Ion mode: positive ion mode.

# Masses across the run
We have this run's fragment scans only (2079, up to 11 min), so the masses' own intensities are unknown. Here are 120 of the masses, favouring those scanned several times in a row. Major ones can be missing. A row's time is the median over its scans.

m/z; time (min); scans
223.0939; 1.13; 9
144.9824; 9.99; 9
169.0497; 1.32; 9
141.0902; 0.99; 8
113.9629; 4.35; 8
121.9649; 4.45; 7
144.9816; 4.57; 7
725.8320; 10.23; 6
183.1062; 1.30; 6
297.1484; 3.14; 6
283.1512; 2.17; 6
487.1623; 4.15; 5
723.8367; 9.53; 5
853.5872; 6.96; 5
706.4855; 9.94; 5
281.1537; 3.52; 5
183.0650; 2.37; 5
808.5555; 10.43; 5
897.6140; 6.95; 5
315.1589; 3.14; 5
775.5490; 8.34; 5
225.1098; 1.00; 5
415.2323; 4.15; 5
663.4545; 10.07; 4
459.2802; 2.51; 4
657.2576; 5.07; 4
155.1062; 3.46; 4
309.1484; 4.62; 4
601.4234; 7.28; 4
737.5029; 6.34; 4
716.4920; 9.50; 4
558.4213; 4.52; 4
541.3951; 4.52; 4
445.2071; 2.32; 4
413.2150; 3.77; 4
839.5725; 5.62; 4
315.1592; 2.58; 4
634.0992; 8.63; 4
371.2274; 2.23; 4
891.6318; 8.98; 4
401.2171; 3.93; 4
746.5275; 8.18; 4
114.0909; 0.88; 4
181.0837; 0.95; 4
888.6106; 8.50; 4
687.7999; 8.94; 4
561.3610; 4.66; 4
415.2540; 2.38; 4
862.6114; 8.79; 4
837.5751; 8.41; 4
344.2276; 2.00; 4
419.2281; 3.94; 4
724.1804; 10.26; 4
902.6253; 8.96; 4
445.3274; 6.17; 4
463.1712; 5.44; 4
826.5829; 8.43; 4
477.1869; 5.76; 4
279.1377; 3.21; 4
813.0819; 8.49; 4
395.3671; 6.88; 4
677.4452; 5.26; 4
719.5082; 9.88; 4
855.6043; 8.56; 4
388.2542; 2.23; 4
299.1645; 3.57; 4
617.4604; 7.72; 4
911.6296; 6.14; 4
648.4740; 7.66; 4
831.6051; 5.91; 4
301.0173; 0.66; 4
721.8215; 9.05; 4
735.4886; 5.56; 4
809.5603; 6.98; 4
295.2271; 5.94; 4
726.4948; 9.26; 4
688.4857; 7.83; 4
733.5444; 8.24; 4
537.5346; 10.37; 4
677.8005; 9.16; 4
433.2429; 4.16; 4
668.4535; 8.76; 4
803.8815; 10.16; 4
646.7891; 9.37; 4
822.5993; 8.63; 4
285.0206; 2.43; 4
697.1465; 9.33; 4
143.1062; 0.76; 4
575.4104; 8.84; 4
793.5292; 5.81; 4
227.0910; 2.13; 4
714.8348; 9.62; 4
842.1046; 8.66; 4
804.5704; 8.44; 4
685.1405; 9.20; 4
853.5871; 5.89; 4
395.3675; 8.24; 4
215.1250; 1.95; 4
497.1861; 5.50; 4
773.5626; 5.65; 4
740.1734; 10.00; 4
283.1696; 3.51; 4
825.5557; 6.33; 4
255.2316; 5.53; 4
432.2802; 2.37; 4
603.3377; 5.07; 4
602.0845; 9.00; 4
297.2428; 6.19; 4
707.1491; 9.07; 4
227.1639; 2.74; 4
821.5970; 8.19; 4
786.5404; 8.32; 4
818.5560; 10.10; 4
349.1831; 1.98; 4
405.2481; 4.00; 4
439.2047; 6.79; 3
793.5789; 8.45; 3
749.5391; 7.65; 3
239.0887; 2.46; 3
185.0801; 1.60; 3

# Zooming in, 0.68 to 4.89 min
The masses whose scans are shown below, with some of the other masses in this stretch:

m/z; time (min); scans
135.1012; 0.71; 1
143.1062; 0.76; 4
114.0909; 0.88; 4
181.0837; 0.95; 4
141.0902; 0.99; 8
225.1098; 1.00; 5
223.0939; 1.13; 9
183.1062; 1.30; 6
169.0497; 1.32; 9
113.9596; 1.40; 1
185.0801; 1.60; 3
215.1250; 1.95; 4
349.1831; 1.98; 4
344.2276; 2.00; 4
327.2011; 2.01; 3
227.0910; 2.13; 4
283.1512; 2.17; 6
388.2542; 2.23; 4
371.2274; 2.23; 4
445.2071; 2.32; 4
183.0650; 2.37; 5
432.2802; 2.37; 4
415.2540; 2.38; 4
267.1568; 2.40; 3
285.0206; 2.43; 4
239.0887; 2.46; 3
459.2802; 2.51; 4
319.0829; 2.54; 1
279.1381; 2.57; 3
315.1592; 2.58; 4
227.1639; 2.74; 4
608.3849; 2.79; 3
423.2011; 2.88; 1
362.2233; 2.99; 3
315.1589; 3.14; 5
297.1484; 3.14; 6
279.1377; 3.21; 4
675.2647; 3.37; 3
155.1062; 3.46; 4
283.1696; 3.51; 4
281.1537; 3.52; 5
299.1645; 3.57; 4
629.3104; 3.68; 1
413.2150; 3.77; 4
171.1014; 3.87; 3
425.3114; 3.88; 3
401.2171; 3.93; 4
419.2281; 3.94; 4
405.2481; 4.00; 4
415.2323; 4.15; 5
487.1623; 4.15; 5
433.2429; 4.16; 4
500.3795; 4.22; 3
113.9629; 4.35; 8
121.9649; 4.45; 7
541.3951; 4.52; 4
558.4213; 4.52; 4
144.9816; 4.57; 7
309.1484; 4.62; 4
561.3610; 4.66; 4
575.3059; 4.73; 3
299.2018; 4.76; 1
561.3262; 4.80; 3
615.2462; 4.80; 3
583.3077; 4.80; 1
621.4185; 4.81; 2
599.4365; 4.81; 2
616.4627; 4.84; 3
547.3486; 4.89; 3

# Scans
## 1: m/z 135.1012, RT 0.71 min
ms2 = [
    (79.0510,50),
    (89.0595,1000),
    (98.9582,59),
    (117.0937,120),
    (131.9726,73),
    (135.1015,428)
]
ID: Ion C6H15O3+, likely [M+H]+ of C6H14O3; structure open.
Chance of each structure for C6H14O3 [M+H]+: 2-(2-Ethoxyethoxy)ethanol, CCOCCOCCO (0.34); none of these (0.66)
Peak formulas, by exact mass: 89.0595 C4H9O2+ loss of C2H6O; 135.1015 C6H15O3+ precursor

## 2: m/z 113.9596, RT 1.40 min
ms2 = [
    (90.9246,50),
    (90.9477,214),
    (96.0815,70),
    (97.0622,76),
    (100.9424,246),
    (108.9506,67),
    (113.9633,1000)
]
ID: Likely inorganic or metal-containing ion.

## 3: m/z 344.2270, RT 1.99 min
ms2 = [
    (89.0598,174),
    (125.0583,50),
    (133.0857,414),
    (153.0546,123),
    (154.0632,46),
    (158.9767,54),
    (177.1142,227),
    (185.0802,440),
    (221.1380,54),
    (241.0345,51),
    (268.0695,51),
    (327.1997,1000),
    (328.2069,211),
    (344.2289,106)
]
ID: Composition C14H34NO8+; not identified further.
Peak formulas, by exact mass: 89.0598 C4H9O2+; 133.0857 C6H13O3+; 153.0546 C8H9O3+; 177.1142 C11H15NO+•; 185.0802 C9H13O4+; 327.1997 C14H31O8+ loss of NH3; 344.2289 C14H34NO8+ precursor

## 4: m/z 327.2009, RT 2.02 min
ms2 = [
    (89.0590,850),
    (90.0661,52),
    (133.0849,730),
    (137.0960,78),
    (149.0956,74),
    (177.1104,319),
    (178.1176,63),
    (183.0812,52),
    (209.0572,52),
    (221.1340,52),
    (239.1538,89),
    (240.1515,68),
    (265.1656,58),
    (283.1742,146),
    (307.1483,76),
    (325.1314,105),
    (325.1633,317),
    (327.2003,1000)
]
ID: C14H30O8, seen as [M+H]+; assigned to heptaethylene glycol, OCCOCCOCCOCCOCCOCCOCCO. This scan alone may not settle the call.
Chance of each structure for C14H30O8 [M+H]+: heptaethylene glycol, OCCOCCOCCOCCOCCOCCOCCO (0.93); none of these (0.07)
Peak formulas, by exact mass: 89.0590 C4H9O2+ (*CCOCCO); 133.0849 C6H13O3+ (*CCOCCOCCO); 137.0960 C9H13O+; 149.0956 C10H13O+; 283.1742 C12H27O7+ loss of C2H4O; 327.2003 C14H31O8+ precursor

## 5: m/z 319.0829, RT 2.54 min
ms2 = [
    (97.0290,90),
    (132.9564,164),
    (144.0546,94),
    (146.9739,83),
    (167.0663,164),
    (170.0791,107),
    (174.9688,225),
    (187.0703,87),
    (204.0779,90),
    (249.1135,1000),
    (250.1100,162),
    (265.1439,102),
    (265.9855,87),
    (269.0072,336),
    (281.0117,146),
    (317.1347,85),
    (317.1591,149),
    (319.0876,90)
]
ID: Low-mass fragments fit 97.0290 C5H5O2+. No formula scored well. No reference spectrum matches.

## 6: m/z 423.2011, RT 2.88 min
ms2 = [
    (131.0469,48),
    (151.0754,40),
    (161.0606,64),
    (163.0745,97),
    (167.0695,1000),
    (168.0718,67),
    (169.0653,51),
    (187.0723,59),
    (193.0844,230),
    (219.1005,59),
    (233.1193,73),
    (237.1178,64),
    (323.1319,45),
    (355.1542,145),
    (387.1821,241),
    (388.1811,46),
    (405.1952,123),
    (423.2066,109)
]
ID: Composition C22H31O8+; not identified further. This ion alone may not settle the call.
Peak formulas, by exact mass: 151.0754 C9H11O2+; 163.0745 C10H11O2+; 167.0695 C9H11O3+; 169.0653 C12H9O+; 219.1005 C13H15O3+; 355.1542 C21H23O5+

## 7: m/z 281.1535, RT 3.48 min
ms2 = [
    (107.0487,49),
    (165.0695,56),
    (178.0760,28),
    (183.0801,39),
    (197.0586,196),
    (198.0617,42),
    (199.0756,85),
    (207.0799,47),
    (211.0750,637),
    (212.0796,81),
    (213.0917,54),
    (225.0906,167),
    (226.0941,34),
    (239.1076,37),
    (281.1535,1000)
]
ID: Composition C19H21O2+; not identified further.
Peak formulas, by exact mass: 107.0487 C7H7O+ loss of C12H14O; 165.0695 C13H9+ loss of C6H12O2; 183.0801 C13H11O+ loss of C6H10O; 197.0586 C13H9O2+ loss of C6H12; 199.0756 C13H11O2+ loss of C6H10; 207.0799 C15H11O+ loss of C4H10O; 211.0750 C14H11O2+ loss of C5H10; 225.0906 C15H13O2+ loss of C4H8; 281.1535 C19H21O2+ precursor

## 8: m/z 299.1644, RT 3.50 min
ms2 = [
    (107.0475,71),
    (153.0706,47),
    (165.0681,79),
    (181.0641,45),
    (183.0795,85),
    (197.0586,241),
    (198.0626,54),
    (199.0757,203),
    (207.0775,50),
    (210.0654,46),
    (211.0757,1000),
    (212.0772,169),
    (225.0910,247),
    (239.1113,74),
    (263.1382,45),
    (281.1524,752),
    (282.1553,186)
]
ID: Ion C19H23O3+, likely [M+H]+ of C19H22O3; structure open.
Chance of each structure for C19H22O3 [M+H]+: Acerogenin B, Oc1ccc2cc1Oc1ccc(cc1)CCCCC(O)CC2 (0.10); Oc1ccc2cc1-c1cc(ccc1O)CCC(O)CCCC2 (0.07); acerogenin A, Oc1ccc2cc1Oc1ccc(cc1)CCC(O)CCCC2 (0.06); none of these (0.77)
Peak formulas, by exact mass: 153.0706 C12H9+ loss of C7H14O3; 181.0641 C13H9O+ loss of C6H14O2; 183.0795 C13H11O+ loss of C6H12O2; 197.0586 C13H9O2+ loss of C6H14O; 199.0757 C13H11O2+ loss of C6H12O; 211.0757 C14H11O2+ loss of C5H12O; 225.0910 C15H13O2+ loss of C4H10O; 281.1524 C19H21O2+ loss of H2O

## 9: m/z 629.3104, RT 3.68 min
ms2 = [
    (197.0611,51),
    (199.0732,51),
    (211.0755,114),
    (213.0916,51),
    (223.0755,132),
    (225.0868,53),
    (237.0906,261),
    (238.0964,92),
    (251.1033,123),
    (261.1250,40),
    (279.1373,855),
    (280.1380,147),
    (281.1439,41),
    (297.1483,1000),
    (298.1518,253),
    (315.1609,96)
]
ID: Composition C38H45O8+; not identified further.
Peak formulas, by exact mass: 211.0755 C14H11O2+; 213.0916 C14H13O2+; 223.0755 C15H11O2+; 237.0906 C16H13O2+; 279.1373 C19H19O2+; 297.1483 C19H21O3+

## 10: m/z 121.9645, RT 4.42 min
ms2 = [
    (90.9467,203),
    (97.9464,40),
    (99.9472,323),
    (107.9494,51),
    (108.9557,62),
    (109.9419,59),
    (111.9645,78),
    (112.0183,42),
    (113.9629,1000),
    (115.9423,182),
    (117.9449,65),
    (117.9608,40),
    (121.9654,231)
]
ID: Likely inorganic or metal-containing ion.

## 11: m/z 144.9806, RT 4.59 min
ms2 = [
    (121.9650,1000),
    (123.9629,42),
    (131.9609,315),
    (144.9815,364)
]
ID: Likely inorganic or metal-containing ion.

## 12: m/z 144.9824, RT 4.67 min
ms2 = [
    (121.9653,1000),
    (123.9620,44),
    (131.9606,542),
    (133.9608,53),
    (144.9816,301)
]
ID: Likely inorganic or metal-containing ion.

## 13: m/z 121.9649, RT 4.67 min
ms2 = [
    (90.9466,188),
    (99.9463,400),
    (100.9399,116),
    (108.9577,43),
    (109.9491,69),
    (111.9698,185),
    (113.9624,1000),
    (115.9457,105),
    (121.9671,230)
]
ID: Likely inorganic or metal-containing ion.

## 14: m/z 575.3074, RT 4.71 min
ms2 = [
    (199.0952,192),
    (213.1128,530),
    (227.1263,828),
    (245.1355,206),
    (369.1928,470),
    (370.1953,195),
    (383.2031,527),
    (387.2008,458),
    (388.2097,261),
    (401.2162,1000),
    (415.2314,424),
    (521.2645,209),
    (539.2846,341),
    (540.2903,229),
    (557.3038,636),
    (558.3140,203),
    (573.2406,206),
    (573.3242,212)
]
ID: Tentative composition C28H47O12+. This scan alone may not settle the call.

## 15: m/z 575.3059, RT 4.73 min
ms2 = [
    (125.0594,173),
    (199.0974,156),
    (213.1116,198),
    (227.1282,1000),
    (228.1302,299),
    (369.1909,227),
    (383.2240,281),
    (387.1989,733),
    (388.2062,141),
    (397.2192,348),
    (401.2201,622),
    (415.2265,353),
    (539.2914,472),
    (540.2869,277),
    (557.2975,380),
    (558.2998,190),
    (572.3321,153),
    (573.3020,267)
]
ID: Tentative composition C28H47O12+. This scan alone may not settle the call.

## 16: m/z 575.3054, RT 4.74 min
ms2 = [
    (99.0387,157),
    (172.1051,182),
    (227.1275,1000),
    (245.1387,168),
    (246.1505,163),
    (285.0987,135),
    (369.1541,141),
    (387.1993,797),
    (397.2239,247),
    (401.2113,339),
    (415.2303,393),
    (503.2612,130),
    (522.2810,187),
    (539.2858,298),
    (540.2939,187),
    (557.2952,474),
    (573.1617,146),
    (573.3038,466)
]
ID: Tentative composition C28H47O12+. This scan alone may not settle the call.
Peak formulas, by exact mass: 227.1275 C12H19O4+; 245.1387 C12H21O5+; 369.1541 C18H25O8+; 387.1993 C19H31O8+ loss of C9H16O4; 415.2303 C21H35O8+ loss of C7H12O4; 503.2612 C28H39O8+; 522.2810 C28H42O9+•; 539.2858 C28H43O10+ loss of 2 H2O; 540.2939 C28H44O10+•; 557.2952 C28H45O11+ loss of H2O

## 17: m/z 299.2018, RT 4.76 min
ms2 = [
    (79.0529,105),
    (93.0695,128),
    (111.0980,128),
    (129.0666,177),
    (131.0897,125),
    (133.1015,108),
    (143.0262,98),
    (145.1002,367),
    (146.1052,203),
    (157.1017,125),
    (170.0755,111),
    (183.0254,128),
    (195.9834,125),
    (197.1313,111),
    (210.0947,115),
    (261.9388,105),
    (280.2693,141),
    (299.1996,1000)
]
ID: Tentative composition C20H27O2+. This scan alone may not settle the call.

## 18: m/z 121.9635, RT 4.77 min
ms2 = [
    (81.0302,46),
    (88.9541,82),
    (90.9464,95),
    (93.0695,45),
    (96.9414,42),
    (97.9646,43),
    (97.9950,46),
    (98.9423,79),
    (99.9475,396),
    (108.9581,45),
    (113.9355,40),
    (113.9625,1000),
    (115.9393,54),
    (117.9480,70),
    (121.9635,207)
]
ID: Likely inorganic or metal-containing ion.

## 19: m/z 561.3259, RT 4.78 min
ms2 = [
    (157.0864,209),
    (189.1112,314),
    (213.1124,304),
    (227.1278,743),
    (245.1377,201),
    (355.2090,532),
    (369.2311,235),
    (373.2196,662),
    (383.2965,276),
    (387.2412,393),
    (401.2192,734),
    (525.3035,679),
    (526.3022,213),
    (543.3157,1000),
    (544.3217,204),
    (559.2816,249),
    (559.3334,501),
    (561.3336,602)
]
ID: Precursor loses H2O to 543.3157, 2 H2O to 525.3035. No formula scored well. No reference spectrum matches.

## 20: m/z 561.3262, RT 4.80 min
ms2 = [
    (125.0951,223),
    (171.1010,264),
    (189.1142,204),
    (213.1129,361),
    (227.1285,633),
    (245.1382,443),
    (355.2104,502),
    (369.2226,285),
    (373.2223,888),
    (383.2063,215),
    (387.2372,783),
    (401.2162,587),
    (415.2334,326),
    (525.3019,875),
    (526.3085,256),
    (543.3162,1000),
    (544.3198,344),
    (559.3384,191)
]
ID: Tentative composition C28H49O11+.
Peak formulas, by exact mass: 125.0951 C8H13O+; 171.1010 C9H15O3+; 245.1382 C12H21O5+; 355.2104 C19H31O6+; 373.2223 C19H33O7+ loss of C9H16O4; 383.2063 C20H31O7+ loss of C8H18O4; 387.2372 C20H35O7+ loss of C8H14O4; 401.2162 C20H33O8+ loss of C8H16O3; 415.2334 C21H35O8+ loss of C7H14O3; 543.3162 C28H47O10+ loss of H2O

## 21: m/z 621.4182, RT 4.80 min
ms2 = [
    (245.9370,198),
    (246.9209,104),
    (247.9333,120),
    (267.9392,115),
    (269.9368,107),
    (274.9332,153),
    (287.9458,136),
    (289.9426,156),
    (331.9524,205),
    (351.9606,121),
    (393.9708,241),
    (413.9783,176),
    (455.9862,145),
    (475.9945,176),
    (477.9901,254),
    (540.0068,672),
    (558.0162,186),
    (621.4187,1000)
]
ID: Composition C30H62NaO11+; not identified further. This ion alone may not settle the call. Much of the strong signal is not assigned to this ion.

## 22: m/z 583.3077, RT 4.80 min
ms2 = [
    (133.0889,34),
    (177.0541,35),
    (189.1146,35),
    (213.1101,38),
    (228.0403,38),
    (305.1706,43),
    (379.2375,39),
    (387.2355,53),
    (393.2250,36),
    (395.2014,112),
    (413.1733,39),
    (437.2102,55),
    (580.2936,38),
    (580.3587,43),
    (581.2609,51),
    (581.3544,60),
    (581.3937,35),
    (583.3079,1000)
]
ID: Composition C28H48NaO11+; not identified further. This ion alone may not settle the call.

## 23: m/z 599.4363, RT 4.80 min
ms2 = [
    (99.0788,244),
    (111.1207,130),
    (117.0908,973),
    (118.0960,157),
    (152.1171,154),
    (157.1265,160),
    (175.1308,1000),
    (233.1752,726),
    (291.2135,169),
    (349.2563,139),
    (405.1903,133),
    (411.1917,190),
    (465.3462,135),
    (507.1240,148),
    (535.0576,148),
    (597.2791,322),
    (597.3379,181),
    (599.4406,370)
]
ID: Tentative composition C30H63O11+. Much of the strong signal is not assigned to this ion.

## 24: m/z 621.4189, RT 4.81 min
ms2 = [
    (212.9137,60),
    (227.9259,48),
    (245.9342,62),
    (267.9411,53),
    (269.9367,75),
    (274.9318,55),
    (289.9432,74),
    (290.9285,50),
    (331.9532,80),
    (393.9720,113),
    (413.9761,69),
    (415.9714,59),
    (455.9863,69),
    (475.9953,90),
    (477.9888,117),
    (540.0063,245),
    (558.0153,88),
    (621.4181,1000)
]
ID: Composition C30H62NaO11+; not identified further. This ion alone may not settle the call.

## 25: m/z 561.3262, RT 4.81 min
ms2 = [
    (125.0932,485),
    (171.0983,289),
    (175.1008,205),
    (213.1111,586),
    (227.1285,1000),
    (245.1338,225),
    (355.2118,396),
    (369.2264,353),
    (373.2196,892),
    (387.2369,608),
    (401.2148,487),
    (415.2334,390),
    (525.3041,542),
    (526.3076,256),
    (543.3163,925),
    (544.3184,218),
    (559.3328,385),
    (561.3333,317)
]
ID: Composition C28H49O11+; not identified further.
Peak formulas, by exact mass: 213.1111 C11H17O4+; 355.2118 C19H31O6+; 369.2264 C20H33O6+ loss of C8H16O5; 387.2369 C20H35O7+ loss of C8H14O4; 401.2148 C20H33O8+ loss of C8H16O3; 415.2334 C21H35O8+ loss of C7H14O3; 525.3041 C28H45O9+ loss of 2 H2O; 543.3163 C28H47O10+ loss of H2O

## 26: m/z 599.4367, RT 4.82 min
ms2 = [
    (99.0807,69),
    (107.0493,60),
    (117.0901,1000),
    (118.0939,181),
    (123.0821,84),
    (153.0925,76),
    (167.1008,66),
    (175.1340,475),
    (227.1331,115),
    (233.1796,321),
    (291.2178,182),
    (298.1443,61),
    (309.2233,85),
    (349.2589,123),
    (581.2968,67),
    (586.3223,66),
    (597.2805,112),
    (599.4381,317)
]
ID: Tentatively PPG (10), CC(O)COC(C)COC(C)COC(C)COC(C)COC(C)COC(C)COC(C)COC(C)COC(C)CO (C30H62O11, [M+H]+).

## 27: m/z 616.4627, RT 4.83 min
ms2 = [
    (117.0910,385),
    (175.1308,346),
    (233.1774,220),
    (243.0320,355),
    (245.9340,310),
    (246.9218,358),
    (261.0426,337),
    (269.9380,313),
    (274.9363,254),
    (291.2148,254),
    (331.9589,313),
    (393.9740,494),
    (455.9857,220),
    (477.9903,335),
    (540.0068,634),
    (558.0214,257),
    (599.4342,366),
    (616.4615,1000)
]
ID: Elutes with scan 26, and together they fit one molecule, C30H62O11, as [M+H]+ there and [M+NH4]+ here. That would make the ion C30H66NO11+.

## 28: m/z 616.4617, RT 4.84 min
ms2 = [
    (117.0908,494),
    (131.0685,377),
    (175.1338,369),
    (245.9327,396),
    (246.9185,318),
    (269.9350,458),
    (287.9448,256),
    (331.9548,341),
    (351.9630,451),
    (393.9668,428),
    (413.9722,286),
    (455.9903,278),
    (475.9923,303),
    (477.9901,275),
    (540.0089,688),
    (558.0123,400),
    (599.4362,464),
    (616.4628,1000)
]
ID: Comes out with scan 26, and the two masses fit one molecule, C30H62O11, as [M+H]+ there and [M+NH4]+ here. The ion is then C30H66NO11+.

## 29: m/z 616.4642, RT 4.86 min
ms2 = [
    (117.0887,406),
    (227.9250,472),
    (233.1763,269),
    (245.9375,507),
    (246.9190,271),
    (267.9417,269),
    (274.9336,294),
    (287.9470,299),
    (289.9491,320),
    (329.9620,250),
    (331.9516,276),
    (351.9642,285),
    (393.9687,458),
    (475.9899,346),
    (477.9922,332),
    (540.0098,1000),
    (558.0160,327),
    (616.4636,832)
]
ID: Comes out with scan 26, and together they fit one molecule, C30H62O11, as [M+H]+ there and [M+NH4]+ here. That would make the ion C30H66NO11+.

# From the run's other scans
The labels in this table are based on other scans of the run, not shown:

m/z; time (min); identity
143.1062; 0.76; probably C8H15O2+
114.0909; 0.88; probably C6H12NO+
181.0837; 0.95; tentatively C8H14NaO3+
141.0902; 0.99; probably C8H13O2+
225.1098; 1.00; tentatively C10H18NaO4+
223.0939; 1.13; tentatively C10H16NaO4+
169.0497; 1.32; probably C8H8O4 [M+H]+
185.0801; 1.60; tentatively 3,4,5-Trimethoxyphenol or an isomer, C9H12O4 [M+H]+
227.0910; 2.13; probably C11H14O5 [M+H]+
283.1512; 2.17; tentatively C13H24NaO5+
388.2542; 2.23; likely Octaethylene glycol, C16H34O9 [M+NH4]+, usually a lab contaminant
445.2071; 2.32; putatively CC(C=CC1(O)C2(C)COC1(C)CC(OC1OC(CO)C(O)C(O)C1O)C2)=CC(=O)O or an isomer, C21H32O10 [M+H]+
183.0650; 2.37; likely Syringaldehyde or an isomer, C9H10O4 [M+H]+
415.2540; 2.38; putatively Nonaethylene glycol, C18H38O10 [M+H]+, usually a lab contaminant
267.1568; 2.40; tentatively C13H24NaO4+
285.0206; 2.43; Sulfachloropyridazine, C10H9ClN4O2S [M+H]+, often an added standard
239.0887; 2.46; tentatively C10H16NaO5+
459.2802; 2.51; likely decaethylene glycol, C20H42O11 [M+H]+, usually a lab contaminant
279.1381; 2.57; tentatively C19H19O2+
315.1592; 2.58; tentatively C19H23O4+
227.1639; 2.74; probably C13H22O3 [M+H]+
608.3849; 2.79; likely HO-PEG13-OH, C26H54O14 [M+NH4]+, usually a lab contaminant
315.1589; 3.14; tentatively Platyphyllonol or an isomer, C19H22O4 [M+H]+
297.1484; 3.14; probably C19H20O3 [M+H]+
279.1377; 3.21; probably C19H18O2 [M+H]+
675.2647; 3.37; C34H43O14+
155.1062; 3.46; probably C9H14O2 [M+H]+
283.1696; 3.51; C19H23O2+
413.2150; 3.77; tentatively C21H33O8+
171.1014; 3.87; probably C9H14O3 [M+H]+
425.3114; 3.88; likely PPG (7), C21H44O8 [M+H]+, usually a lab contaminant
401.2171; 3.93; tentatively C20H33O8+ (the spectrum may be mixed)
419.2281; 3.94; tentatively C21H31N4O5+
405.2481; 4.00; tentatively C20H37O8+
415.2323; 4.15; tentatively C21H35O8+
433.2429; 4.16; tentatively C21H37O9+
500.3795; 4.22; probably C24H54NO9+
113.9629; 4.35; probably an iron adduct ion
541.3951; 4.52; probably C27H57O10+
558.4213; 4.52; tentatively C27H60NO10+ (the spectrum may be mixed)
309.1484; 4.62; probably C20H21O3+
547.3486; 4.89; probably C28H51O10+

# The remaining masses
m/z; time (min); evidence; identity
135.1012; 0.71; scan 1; probably C6H14O3 [M+H]+
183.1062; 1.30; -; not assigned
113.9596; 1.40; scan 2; probably an inorganic or metal-containing ion
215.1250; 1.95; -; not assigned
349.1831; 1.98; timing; probably [M+Na]+ of the molecule that gives 327.2011 (likely heptaethylene glycol), usually a lab contaminant
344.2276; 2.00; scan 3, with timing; probably [M+NH4]+ of the molecule that gives 327.2011 (likely heptaethylene glycol), usually a lab contaminant
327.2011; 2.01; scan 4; likely heptaethylene glycol, C14H30O8 [M+H]+, usually a lab contaminant
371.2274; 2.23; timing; probably [M+H]+ of the molecule that gives 388.2542 (likely Octaethylene glycol), usually a lab contaminant
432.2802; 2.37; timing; probably [M+NH4]+ of the molecule that gives 415.2540 (putatively Nonaethylene glycol), usually a lab contaminant
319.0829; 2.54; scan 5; not assigned
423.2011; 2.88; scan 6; probably C22H31O8+
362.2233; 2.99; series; probably a PEG-type polymer or detergent, one of a series 44.026 Da apart in neutral mass
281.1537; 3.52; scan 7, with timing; probably [M+H-H2O]+ of the molecule that gives 299.1645 (C19H22O3)
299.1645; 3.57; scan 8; probably C19H22O3 [M+H]+
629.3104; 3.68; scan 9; C38H45O8+
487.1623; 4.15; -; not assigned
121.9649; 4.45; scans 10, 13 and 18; probably an inorganic or metal-containing ion
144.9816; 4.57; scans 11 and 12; probably an inorganic or metal-containing ion
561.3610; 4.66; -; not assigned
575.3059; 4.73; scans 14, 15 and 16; tentatively C28H47O12+
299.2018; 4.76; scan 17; tentatively C20H27O2+
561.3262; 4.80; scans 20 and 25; tentatively C28H49O11+
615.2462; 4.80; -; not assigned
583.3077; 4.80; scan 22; probably C28H48NaO11+
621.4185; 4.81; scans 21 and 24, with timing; probably [M+Na]+ of the molecule that gives 599.4365 (tentatively PPG (10)), usually a lab contaminant
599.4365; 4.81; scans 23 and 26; tentatively PPG (10), C30H62O11 [M+H]+, usually a lab contaminant
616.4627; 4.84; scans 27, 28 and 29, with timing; probably [M+NH4]+ of the molecule that gives 599.4365 (tentatively PPG (10)), usually a lab contaminant

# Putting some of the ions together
- At 2.01 min, 3 masses probably come from one molecule, likely heptaethylene glycol (C14H30O8), usually a lab contaminant: 327.2011 [M+H]+, 349.1831 [M+Na]+ and 344.2276 [M+NH4]+.
- At 2.23 min, 2 masses probably come from one molecule, likely Octaethylene glycol (C16H34O9), usually a lab contaminant: 388.2542 [M+NH4]+ and 371.2274 [M+H]+.
- At 2.38 min, 2 masses probably come from one molecule, putatively Nonaethylene glycol (C18H38O10), usually a lab contaminant: 415.2540 [M+H]+ and 432.2802 [M+NH4]+.
- At 3.57 min, 2 masses probably come from one molecule, C19H22O3: 299.1645 [M+H]+ and 281.1537 [M+H-H2O]+.
- At 4.81 min, 3 masses probably come from one molecule, tentatively PPG (10) (C30H62O11), usually a lab contaminant: 599.4365 [M+H]+, 621.4185 [M+Na]+ and 616.4627 [M+NH4]+.